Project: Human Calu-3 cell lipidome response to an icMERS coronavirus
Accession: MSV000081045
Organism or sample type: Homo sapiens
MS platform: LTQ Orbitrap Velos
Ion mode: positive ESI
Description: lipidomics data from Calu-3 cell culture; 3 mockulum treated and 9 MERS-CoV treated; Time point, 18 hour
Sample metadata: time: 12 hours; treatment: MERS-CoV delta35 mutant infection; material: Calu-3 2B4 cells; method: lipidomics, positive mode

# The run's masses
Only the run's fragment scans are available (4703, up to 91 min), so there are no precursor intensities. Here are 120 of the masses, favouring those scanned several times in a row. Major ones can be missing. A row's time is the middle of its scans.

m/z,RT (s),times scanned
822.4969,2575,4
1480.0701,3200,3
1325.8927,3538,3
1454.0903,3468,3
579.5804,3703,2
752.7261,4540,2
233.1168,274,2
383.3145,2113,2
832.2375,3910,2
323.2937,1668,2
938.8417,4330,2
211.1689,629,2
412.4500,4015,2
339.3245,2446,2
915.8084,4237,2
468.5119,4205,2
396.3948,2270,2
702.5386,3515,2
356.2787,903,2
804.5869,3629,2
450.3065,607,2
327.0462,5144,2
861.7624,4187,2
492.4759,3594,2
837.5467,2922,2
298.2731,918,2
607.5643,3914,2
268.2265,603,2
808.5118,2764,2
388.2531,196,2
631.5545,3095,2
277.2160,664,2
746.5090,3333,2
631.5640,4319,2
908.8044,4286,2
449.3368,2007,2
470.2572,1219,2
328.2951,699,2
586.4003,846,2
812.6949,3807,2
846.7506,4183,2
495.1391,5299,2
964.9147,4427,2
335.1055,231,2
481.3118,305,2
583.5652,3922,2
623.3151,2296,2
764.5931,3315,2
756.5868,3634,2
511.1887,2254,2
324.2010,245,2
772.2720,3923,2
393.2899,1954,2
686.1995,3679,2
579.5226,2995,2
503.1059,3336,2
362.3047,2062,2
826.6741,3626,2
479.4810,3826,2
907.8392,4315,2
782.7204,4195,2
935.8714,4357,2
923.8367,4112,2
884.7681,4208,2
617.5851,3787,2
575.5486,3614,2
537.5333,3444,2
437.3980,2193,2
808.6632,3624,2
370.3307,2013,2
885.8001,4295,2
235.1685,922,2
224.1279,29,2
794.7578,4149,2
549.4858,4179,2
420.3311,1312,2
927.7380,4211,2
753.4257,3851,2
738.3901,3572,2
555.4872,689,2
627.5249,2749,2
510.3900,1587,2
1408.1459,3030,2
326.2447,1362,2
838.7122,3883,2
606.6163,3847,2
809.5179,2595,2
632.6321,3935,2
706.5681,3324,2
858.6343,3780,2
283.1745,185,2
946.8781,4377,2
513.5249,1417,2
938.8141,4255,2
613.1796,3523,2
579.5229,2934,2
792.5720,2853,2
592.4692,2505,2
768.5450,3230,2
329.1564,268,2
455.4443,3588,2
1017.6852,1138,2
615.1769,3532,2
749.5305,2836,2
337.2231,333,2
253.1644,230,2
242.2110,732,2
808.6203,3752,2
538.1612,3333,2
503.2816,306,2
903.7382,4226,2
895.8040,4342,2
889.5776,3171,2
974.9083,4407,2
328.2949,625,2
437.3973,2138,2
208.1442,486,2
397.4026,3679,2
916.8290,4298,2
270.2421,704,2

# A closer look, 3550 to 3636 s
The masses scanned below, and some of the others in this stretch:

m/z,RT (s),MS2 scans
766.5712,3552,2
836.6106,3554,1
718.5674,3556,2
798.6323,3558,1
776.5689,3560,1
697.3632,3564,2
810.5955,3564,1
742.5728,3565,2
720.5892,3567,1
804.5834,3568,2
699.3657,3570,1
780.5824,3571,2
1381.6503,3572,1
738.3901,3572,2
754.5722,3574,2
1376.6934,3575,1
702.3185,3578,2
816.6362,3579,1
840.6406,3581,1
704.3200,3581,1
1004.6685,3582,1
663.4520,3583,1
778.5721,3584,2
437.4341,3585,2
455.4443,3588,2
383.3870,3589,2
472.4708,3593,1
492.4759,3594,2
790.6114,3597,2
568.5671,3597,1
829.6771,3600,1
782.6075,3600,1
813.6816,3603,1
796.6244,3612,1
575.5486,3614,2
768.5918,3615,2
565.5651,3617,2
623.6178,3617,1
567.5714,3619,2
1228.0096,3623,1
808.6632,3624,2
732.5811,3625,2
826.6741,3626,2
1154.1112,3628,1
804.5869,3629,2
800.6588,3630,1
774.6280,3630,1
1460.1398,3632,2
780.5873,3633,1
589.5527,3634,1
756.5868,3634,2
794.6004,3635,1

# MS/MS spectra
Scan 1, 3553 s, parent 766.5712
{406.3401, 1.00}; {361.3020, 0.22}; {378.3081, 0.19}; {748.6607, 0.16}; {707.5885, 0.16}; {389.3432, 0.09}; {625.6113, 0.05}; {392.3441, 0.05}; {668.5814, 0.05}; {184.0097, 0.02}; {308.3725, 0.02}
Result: Ion formula C44H81NO7P+; adduct and structure open. A better scan would help confirm this.

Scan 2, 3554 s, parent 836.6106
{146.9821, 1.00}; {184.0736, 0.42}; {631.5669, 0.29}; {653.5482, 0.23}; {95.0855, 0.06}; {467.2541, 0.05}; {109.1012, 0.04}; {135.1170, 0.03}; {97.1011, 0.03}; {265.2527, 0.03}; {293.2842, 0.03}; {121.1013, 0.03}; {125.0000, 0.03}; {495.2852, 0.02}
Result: Ion C46H88NNaO8P+, likely [M+Na]+ of C46H88NO8P; structure open. A better scan would help confirm this.
Peak formulas, by exact mass:
  95.0855: C7H11+
  109.1012: C8H13+
  146.9821: C2H5NaO4P+
  467.2541: C23H41NaO6P+

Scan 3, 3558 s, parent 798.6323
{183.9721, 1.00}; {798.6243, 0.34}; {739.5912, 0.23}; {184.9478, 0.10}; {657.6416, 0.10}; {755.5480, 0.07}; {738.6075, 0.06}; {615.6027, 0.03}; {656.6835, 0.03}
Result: Best ion formula, uncertain: C46H89NO7P+. A better scan would help confirm this. Much of the strong signal is not assigned to this ion.

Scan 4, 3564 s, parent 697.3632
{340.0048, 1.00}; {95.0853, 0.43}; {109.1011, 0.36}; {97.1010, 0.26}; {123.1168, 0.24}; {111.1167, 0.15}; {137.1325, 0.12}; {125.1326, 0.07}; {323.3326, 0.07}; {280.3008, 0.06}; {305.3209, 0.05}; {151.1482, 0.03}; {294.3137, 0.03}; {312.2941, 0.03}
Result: By mass alone: 137.1325 C10H17+, 125.1326 C9H17+, 123.1168 C9H15+, 111.1167 C8H15+, 109.1011 C8H13+, 97.1010 C7H13+, 95.0853 C7H11+.

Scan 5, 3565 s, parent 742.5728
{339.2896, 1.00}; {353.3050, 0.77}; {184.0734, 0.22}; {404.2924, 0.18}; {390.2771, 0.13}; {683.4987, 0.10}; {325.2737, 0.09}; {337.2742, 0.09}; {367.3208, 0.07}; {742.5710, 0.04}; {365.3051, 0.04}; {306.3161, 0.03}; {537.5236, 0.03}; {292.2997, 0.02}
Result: Best ion formula, uncertain: C42H81NO7P+.
Peak formulas, by exact mass:
  184.0734: C5H15NO4P+
  325.2737: C20H37O3+
  337.2742: C21H37O3+
  339.2896: C21H39O3+
  353.3050: C22H41O3+
  367.3208: C23H43O3+
  390.2771: C20H41NO4P+
  404.2924: C21H43NO4P+
  742.5710: C42H81NO7P+ precursor

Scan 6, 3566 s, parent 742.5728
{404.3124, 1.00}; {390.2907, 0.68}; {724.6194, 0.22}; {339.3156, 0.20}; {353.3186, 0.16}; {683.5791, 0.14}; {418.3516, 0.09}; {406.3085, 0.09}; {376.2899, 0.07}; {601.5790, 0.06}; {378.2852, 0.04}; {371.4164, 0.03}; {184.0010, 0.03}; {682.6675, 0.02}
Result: Best ion formula, uncertain: C42H81NO7P+.

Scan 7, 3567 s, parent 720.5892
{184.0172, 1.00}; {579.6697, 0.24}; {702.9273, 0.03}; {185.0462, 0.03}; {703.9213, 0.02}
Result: Best ion formula, uncertain: C40H83NO7P+. A better scan would help confirm this.

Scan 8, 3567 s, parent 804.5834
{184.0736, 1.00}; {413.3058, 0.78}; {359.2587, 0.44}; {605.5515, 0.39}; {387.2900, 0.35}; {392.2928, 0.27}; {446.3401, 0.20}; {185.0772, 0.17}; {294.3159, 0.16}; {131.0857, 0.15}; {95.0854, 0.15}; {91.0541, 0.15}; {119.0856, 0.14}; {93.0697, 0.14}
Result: Best ion formula, uncertain: C47H83NO7P+. A better scan would help confirm this.
Peak formulas, by exact mass:
  91.0541: C7H7+
  93.0697: C7H9+
  95.0854: C7H11+
  119.0856: C9H11+
  131.0857: C10H11+
  184.0736: C5H15NO4P+
  294.3159: C20H40N+
  359.2587: C23H35O3+
  387.2900: C25H39O3+
  392.2928: C20H43NO4P+
  413.3058: C27H41O3+
  446.3401: C24H49NO4P+
  605.5515: C39H73O4+

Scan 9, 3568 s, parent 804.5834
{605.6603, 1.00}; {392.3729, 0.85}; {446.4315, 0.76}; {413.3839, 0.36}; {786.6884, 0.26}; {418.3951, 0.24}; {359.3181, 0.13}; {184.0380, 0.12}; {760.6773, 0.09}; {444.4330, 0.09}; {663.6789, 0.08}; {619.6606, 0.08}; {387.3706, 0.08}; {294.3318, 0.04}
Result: Best ion formula, uncertain: C47H83NO7P+. A better scan would help confirm this. Much of the strong signal is not assigned to this ion.

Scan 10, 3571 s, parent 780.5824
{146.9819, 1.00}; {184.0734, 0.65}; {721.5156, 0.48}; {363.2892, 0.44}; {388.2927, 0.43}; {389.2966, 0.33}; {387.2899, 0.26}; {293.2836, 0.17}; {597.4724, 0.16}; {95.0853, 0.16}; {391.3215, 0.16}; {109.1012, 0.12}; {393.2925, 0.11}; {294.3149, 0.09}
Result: By mass alone: 109.1012 C8H13+, 95.0853 C7H11+.

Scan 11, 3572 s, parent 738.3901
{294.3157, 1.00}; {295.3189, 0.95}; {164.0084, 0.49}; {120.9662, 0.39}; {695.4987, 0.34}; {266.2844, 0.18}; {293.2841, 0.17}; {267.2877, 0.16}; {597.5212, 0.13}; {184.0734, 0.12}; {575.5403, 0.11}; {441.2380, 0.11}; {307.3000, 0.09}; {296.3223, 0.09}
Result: Unassigned.

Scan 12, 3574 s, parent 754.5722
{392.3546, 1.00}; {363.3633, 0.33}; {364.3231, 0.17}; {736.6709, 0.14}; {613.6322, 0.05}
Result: Ion formula C43H81NO7P+; adduct and structure open. A better scan would help confirm this.

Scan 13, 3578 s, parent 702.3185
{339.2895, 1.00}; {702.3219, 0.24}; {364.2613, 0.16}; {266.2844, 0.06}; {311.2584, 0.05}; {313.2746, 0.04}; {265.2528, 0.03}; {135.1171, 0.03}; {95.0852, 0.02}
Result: Formula candidates: C31H54NNaO13P+, score 0.61. Top candidate: [M+Na]+ of C31H54NO13P. If C31H54NNaO13P+: assigned product ions: 339.2895 C21H39O3+, 311.2584 C19H35O3+, 266.2844 C18H36N+.

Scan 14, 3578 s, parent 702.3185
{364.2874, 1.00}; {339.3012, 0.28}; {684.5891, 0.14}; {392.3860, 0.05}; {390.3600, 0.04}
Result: Formula candidates: C31H54NNaO13P+, score 0.44.

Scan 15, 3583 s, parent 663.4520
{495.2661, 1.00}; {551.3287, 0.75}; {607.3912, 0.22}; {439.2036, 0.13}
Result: Likely Tris(2,4-di-tert-butylphenyl)phosphate, CC(C)(C)c1ccc(OP(=O)(Oc2ccc(C(C)(C)C)cc2C(C)(C)C)Oc2ccc(C(C)(C)C)cc2C(C)(C)C)c(C(C)(C)C)c1 or a close isomer (C42H63O4P, [M+H]+).
Peak formulas, by exact mass:
  439.2036: C26H32O4P+
  495.2661: C30H40O4P+
  551.3287: C34H48O4P+
  607.3912: C38H56O4P+ (loss of C4H8)
Possible structures for C42H63O4P [M+H]+ (probability):
  Tris(2,4-di-tert-butylphenyl)phosphate, CC(C)(C)c1ccc(OP(=O)(Oc2ccc(C(C)(C)C)cc2C(C)(C)C)Oc2ccc(C(C)(C)C)cc2C(C)(C)C)c(C(C)(C)C)c1: 0.40
  tris(3,5-ditert-butylphenyl) phosphate, CC(C)(C)c1cc(OP(=O)(Oc2cc(C(C)(C)C)cc(C(C)(C)C)c2)Oc2cc(C(C)(C)C)cc(C(C)(C)C)c2)cc(C(C)(C)C)c1: 0.04
  other: 0.56

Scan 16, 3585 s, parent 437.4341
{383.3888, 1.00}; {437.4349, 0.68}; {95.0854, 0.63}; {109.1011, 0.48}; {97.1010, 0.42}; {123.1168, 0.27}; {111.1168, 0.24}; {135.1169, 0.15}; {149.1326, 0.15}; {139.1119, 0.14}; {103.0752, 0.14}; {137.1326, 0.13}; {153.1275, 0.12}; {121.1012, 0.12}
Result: Best ion formula, uncertain: C29H57O2+. Another ion of the same compound would help confirm this.
Peak formulas, by exact mass:
  95.0854: C7H11+
  97.1010: C7H13+
  103.0752: C5H11O2+
  109.1011: C8H13+
  111.1168: C8H15+
  121.1012: C9H13+
  123.1168: C9H15+
  135.1169: C10H15+
  137.1326: C10H17+
  139.1119: C9H15O+
  149.1326: C11H17+
  153.1275: C10H17O+
  383.3888: C25H51O2+ (loss of C4H6)
  437.4349: C29H57O2+ precursor

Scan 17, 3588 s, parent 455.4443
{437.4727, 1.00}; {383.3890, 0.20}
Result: Best ion formula, uncertain: C29H59O3+. A better scan would help confirm this. Much of the strong signal is not assigned to this ion.

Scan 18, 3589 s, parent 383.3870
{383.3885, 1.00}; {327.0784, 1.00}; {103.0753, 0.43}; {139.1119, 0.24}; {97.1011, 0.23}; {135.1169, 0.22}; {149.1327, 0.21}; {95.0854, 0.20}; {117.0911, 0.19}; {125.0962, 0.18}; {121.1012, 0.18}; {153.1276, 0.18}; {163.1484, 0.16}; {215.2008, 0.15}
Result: Ion C25H51O2+, likely [M+H]+ of C25H50O2; structure open.
Peak formulas, by exact mass:
  95.0854: C7H11+
  97.1011: C7H13+
  103.0753: C5H11O2+
  117.0911: C6H13O2+
  121.1012: C9H13+
  125.0962: C8H13O+
  135.1169: C10H15+
  139.1119: C9H15O+
  149.1327: C11H17+
  153.1276: C10H17O+
  163.1484: C12H19+
  215.2008: C13H27O2+
  383.3885: C25H51O2+ precursor
Possible structures for C25H50O2 [M+H]+ (probability):
  Methyl tetracosanoate, CCCCCCCCCCCCCCCCCCCCCCCC(=O)OC: 0.38
  other: 0.62

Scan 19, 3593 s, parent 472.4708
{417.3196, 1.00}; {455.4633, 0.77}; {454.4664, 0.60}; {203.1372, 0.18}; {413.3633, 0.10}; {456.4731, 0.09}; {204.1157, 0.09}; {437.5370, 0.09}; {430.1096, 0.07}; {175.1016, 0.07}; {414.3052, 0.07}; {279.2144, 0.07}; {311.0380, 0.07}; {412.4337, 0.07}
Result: Best ion formula, uncertain: C29H62NO3+. A better scan would help confirm this.

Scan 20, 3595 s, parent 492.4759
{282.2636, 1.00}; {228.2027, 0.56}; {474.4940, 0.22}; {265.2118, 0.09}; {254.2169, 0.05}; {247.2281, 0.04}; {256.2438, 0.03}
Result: Ion formula C32H62NO2+; adduct and structure open. A better scan would help confirm this. Much of the strong signal is not assigned to this ion.

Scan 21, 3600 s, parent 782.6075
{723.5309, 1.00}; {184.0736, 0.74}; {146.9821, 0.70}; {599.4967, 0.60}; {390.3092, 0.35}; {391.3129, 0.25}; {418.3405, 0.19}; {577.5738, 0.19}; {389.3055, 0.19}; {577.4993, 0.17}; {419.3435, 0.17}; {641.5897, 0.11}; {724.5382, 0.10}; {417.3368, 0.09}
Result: Best ion formula, uncertain: C45H85NO7P+. A better scan would help confirm this.
Peak formulas, by exact mass:
  184.0736: C5H15NO4P+
  389.3055: C25H41O3+
  417.3368: C27H45O3+
  577.5738: C42H73+
  641.5897: C43H77O3+
  723.5309: C42H76O7P+ (loss of C3H9N)
  724.5382: C42H77O7P+•

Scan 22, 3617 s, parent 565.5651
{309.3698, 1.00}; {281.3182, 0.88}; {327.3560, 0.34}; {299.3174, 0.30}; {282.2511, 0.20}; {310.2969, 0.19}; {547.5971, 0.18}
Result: Ion formula C36H73N2O2+; adduct and structure open. A better scan would help confirm this. Much of the strong signal is not assigned to this ion.

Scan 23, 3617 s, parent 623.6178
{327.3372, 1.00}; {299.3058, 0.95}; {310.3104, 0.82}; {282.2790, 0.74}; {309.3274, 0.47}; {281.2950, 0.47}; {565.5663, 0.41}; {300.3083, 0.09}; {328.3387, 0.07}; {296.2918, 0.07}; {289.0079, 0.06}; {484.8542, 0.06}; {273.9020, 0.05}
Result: Best ion formula, uncertain: C38H79N4O2+. A better scan would help confirm this.
Peak formulas, by exact mass:
  281.2950: C18H37N2+
  282.2790: C18H36NO+
  299.3058: C18H39N2O+
  309.3274: C20H41N2+
  310.3104: C20H40NO+
  327.3372: C20H43N2O+
  565.5663: C36H73N2O2+ (loss of C2H6N2)
Possible structures for C38H78N4O2 [M+H]+ (probability):
  CCCCCCCCCCCCCCCC(=O)NCCNCCNCCNC(=O)CCCCCCCCCCCCCCC: 0.27
  other: 0.73

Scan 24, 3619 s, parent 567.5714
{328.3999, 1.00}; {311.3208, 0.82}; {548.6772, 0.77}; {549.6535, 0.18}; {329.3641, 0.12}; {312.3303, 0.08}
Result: Ion formula C36H73N2O2+; adduct and structure open. The selected precursor is its M+2 isotope peak.

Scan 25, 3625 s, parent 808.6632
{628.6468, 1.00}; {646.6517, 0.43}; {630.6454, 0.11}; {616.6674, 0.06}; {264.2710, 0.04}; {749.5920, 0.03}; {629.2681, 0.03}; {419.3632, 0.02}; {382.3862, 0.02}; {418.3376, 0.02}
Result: Ion formula C48H90NO8+; adduct and structure open. A better scan would help confirm this.

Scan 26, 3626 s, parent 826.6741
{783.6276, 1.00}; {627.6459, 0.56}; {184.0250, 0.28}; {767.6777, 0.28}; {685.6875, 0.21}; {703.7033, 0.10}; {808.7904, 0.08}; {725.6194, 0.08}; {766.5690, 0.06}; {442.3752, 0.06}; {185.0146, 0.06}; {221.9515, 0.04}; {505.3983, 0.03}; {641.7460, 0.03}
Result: Best ion formula, uncertain: C48H92NO9+. A better scan would help confirm this.
Peak formulas, by exact mass:
  184.0250: C7H6NO5+
  627.6459: C44H83O+
  685.6875: C47H89O2+
  767.6777: C47H91O7+ (loss of CHNO2)

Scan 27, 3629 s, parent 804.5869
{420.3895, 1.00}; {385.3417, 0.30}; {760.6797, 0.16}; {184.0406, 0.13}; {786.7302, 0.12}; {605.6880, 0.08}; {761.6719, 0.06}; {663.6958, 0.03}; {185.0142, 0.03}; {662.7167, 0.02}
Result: Ion formula C47H83NO7P+; adduct and structure open. A better scan would help confirm this.

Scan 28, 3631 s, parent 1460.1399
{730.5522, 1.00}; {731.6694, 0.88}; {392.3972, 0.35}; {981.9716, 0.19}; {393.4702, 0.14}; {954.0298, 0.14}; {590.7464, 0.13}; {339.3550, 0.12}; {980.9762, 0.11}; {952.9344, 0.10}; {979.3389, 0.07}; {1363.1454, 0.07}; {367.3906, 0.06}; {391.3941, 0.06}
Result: Best ion formula, uncertain: C82H161N2O14P2+. Another ion of the same compound would help confirm this. Much of the strong signal is not assigned to this ion.

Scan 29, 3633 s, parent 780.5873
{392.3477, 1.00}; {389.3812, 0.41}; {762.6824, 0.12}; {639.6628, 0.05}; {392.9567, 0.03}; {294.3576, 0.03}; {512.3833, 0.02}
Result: Best ion formula, uncertain: C45H83NO7P+.

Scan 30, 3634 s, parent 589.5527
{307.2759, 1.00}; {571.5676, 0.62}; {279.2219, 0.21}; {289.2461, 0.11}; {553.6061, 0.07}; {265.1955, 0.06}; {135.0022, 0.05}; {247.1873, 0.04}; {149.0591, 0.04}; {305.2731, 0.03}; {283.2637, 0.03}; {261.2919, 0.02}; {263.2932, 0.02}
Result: Ion formula C39H73O3+; adduct and structure open. A better scan would help confirm this.

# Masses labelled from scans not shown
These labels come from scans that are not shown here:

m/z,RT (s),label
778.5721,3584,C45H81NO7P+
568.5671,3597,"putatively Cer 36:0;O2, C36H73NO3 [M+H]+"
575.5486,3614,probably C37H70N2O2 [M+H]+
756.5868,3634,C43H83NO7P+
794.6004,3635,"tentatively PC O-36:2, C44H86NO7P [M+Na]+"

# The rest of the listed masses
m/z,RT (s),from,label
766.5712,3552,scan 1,probably C44H81NO7P+
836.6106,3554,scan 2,probably C46H88NO8P [M+Na]+
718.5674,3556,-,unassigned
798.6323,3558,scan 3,tentatively C46H89NO7P+ (the spectrum may be mixed)
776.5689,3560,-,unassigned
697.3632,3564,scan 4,unassigned
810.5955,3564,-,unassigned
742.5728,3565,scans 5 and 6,tentatively C42H81NO7P+
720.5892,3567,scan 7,tentatively C40H83NO7P+
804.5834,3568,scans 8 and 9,tentatively C47H83NO7P+
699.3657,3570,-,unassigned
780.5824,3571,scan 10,unassigned
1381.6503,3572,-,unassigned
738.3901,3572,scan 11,unassigned
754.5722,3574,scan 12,probably C43H81NO7P+
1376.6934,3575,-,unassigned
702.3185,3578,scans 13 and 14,unassigned
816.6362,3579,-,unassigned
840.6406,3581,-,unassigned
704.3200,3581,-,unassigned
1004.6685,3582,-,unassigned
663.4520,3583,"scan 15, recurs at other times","likely Tris(2,4-di-tert-butylphenyl)phosphate or an isomer, C42H63O4P [M+H]+, usually a lab contaminant (perhaps background, or a peak's tail)"
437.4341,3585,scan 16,tentatively C29H57O2+
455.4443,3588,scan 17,tentatively C29H59O3+ (the spectrum may be mixed)
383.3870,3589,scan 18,probably C25H50O2 [M+H]+
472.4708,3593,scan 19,tentatively C29H62NO3+
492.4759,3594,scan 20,probably C32H62NO2+ (the spectrum may be mixed)
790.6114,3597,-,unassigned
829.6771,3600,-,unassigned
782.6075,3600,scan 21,tentatively C45H85NO7P+
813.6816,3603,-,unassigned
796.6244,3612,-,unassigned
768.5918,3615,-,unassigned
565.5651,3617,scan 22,probably C36H73N2O2+ (the spectrum may be mixed)
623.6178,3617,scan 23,tentatively C38H79N4O2+
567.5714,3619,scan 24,perhaps an isotope peak of C36H73N2O2+
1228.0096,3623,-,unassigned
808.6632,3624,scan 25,probably C48H90NO8+
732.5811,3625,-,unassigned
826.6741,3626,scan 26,tentatively C48H92NO9+
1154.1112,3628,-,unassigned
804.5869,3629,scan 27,probably C47H83NO7P+
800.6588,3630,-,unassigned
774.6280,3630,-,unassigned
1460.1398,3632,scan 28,tentatively C82H161N2O14P2+ (the spectrum may be mixed)
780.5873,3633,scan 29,tentatively C45H83NO7P+
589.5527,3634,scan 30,probably C39H73O3+